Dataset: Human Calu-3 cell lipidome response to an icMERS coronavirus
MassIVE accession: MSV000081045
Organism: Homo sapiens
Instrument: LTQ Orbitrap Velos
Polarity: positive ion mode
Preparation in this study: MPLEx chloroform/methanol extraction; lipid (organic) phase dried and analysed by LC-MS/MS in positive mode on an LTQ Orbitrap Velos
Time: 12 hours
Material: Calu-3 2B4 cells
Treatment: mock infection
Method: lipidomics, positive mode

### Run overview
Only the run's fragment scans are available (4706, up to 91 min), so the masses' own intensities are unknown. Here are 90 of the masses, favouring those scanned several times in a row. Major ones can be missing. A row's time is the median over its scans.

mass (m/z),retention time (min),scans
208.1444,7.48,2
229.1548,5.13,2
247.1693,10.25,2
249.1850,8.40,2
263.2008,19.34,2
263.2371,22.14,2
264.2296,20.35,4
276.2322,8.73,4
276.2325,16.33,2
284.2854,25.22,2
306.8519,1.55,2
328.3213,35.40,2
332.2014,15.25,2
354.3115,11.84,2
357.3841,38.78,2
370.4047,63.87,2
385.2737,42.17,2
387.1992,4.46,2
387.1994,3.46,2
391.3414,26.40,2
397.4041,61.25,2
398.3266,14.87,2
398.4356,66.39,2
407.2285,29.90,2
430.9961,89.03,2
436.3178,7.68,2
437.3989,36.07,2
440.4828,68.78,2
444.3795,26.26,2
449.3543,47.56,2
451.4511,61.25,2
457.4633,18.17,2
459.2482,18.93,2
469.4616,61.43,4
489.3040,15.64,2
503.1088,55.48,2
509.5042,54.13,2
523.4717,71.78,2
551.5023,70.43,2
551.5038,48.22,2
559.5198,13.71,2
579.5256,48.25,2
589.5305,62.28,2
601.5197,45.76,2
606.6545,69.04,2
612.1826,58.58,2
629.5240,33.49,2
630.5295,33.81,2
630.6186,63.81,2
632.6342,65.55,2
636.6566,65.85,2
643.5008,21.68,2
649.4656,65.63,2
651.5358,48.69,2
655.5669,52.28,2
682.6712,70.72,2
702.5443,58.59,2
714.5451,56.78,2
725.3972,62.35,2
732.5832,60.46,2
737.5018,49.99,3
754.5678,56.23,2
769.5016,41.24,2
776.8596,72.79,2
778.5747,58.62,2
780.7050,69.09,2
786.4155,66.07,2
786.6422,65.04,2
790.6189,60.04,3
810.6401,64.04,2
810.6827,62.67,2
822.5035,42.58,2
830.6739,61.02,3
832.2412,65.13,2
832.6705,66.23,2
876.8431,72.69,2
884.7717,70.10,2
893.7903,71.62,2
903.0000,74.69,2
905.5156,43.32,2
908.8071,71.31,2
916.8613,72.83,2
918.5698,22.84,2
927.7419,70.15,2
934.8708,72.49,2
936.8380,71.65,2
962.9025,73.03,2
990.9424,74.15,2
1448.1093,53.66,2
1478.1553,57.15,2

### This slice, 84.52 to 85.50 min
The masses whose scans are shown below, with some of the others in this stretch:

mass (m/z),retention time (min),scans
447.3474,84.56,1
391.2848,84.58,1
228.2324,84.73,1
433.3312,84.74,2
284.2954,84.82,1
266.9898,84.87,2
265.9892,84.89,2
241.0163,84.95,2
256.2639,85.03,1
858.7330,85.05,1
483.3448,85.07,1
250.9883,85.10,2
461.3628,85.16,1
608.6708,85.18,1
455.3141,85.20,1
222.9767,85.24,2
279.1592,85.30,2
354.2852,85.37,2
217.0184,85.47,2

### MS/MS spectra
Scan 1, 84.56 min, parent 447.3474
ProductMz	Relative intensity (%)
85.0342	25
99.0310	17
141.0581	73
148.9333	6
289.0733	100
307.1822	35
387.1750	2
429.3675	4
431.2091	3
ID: Ion formula probably C28H47O4+. A better scan would help confirm this. Some main peaks are unassigned, so the spectrum may be mixed.

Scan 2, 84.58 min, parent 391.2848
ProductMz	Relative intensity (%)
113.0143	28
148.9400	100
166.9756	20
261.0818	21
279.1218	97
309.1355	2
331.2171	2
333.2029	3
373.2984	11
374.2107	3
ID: Ion formula probably C24H39O4+. A better scan would help confirm this. Some main peaks are unassigned, so the spectrum may be mixed.

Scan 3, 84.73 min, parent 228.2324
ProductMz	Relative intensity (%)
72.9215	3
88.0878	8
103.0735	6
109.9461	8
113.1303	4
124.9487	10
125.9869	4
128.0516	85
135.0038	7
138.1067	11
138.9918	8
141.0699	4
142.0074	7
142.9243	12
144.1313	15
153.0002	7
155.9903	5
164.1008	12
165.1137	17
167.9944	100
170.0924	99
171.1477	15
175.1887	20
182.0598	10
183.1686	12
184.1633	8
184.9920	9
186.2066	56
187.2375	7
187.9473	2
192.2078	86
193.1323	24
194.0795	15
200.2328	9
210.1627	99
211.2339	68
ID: Ion formula probably C14H30NO+. Some main peaks are unassigned, so the spectrum may be mixed.

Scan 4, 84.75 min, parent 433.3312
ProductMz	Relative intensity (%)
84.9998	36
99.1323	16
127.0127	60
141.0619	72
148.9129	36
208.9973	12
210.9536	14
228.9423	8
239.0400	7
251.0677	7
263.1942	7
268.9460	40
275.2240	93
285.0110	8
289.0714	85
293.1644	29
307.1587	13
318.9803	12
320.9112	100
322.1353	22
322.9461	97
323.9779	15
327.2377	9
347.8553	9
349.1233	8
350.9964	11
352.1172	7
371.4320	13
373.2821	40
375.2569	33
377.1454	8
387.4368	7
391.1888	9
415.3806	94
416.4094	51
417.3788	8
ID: Ion formula probably C27H45O4+. A better scan would help confirm this. Some main peaks are unassigned, so the spectrum may be mixed.

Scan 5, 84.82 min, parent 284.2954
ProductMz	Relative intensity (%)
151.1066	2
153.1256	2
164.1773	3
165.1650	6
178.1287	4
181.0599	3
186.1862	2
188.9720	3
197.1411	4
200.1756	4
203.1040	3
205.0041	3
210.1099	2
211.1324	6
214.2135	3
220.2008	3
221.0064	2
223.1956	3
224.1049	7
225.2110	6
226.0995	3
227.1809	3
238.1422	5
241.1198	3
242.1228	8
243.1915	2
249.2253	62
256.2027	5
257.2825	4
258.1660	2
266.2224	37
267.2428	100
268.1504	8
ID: The ion is C18H38NO+. A better scan would help confirm this. Some main peaks are unassigned, so the spectrum may be mixed.

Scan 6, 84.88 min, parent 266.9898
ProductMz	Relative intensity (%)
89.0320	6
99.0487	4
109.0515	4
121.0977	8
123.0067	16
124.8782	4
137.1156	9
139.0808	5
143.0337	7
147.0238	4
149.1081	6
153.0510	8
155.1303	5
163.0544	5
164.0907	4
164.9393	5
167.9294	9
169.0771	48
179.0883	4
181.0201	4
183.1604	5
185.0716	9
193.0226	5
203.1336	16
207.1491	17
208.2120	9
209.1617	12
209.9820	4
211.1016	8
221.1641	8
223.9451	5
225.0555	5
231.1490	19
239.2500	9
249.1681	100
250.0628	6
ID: Likely inorganic or metal-containing ion. A better scan would help confirm this. Confidence 0.78.

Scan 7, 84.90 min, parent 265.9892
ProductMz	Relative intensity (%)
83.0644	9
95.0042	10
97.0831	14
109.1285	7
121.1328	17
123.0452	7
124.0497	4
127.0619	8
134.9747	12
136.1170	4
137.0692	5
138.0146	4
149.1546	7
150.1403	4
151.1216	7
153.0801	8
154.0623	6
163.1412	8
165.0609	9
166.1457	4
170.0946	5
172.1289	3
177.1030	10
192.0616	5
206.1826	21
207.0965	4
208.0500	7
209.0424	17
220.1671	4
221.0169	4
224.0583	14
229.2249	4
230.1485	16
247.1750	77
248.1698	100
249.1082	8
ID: Likely inorganic or metal-containing ion. A better scan would help confirm this. Confidence 0.78.

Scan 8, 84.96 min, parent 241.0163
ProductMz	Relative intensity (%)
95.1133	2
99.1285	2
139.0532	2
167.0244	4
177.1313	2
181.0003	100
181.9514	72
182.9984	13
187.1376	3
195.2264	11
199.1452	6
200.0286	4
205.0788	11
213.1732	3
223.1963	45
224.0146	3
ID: Likely inorganic or metal-containing ion. A better scan would help confirm this. Confidence 0.78.

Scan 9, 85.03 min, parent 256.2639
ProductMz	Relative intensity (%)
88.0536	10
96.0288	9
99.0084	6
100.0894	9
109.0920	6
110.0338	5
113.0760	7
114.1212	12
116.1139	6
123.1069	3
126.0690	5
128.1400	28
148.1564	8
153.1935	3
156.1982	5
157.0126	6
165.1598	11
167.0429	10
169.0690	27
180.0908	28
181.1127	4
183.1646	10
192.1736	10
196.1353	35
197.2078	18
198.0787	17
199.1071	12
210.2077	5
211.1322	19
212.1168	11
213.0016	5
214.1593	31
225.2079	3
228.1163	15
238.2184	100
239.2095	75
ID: Ion formula probably C16H34NO+. A better scan would help confirm this. Some main peaks are unassigned, so the spectrum may be mixed.

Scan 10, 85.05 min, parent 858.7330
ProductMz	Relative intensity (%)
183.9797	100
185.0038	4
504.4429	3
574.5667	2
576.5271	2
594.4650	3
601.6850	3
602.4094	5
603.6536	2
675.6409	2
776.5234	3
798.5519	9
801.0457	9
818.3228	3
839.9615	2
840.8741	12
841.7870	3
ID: Ion formula probably C50H101NO7P+. A better scan would help confirm this.

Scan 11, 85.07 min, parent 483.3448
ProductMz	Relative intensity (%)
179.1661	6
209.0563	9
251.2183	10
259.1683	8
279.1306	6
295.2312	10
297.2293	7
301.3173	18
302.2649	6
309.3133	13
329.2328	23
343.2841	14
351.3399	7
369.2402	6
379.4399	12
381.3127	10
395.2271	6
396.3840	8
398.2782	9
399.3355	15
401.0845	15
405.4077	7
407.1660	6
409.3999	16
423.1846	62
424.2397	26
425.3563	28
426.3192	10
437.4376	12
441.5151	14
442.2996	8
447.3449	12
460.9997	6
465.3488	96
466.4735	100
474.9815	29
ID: Ion formula probably C29H48NaO4+. This ion alone may not settle the call.

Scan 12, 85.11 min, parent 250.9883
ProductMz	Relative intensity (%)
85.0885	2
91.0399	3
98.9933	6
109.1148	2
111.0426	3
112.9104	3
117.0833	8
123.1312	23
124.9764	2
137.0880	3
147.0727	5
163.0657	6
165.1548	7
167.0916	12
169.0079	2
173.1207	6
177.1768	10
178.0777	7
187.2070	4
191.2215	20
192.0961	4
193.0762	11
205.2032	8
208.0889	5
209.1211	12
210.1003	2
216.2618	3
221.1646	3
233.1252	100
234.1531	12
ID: Likely inorganic or metal-containing ion. A better scan would help confirm this. Confidence 0.78.

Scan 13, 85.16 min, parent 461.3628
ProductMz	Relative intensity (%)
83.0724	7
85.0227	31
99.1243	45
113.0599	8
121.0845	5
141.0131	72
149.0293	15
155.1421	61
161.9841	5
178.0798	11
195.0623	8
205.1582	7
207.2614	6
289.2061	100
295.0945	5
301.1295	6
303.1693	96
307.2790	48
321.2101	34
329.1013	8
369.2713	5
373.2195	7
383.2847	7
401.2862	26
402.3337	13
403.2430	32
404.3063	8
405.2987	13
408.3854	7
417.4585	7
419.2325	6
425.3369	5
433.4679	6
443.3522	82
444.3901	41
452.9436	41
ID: Ion formula probably C29H49O4+. Some main peaks are unassigned, so the spectrum may be mixed.

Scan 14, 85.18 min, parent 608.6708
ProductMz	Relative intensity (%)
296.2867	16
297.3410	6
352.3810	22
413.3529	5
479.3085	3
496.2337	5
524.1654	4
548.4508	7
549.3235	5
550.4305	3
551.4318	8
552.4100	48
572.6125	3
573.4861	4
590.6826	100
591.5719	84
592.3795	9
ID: Likely inorganic or metal-containing ion. A better scan would help confirm this. Confidence 0.78.

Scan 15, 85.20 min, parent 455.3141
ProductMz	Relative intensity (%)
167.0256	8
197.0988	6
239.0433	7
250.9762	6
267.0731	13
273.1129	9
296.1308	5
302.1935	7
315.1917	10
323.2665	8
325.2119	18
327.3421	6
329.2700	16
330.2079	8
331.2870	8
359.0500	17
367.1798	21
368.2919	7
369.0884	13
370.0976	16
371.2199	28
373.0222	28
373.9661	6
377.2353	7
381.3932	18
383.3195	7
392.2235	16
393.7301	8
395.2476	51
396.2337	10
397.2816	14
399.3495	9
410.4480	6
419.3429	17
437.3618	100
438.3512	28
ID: Ion formula probably C27H44NaO4+. This ion alone may not settle the call.

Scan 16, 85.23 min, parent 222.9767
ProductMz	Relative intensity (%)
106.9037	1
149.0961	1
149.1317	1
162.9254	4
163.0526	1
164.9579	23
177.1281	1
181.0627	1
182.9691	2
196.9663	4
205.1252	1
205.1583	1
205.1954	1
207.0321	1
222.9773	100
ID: Likely inorganic or metal-containing ion. Confidence 0.80.

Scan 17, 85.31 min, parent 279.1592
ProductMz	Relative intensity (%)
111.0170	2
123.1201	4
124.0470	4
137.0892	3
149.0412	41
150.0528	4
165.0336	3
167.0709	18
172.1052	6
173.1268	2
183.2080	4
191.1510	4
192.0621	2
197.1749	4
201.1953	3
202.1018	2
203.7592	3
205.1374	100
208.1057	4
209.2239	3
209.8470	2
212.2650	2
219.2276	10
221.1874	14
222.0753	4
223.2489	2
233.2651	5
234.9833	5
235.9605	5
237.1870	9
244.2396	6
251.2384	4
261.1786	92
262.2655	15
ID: Ion formula probably C16H23O4+. Some main peaks are unassigned, so the spectrum may be mixed.

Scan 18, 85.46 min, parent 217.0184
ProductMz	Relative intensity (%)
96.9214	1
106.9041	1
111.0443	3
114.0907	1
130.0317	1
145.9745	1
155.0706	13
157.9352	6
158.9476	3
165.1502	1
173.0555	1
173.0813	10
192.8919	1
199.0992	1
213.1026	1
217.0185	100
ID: By mass alone: 111.0443 C6H7O2+.

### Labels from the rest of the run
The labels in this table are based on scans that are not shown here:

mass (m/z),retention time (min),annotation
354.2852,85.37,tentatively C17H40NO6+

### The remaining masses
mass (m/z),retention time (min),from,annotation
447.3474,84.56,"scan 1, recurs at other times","tentatively C28H47O4+ (the spectrum may be mixed) (perhaps background, or a peak's tail)"
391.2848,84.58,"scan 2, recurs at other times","tentatively C24H39O4+ (the spectrum may be mixed) (perhaps background, or a peak's tail)"
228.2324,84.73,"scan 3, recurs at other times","tentatively C14H30NO+ (the spectrum may be mixed) (perhaps background, or a peak's tail)"
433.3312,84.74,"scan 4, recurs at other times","tentatively C27H45O4+ (the spectrum may be mixed) (perhaps background, or a peak's tail)"
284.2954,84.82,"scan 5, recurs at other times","probably C18H38NO+ (the spectrum may be mixed) (perhaps background, or a peak's tail)"
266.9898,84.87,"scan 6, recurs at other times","probably an inorganic or metal-containing ion (perhaps background, or a peak's tail)"
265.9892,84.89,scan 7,probably an inorganic or metal-containing ion
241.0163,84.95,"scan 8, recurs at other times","probably an inorganic or metal-containing ion (perhaps background, or a peak's tail)"
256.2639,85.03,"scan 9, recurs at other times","tentatively C16H34NO+ (the spectrum may be mixed) (perhaps background, or a peak's tail)"
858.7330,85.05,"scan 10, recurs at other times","tentatively C50H101NO7P+ (perhaps background, or a peak's tail)"
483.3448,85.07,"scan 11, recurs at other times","tentatively C29H48NaO4+ (perhaps background, or a peak's tail)"
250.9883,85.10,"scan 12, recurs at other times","probably an inorganic or metal-containing ion (perhaps background, or a peak's tail)"
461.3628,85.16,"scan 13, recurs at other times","tentatively C29H49O4+ (the spectrum may be mixed) (perhaps background, or a peak's tail)"
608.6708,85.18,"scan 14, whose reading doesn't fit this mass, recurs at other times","unknown (perhaps background, or a peak's tail)"
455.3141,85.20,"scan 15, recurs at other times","tentatively C27H44NaO4+ (perhaps background, or a peak's tail)"
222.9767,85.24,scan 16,probably an inorganic or metal-containing ion
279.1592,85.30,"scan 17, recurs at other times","tentatively C16H23O4+ (the spectrum may be mixed) (perhaps background, or a peak's tail)"
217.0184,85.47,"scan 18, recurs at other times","unknown (perhaps background, or a peak's tail)"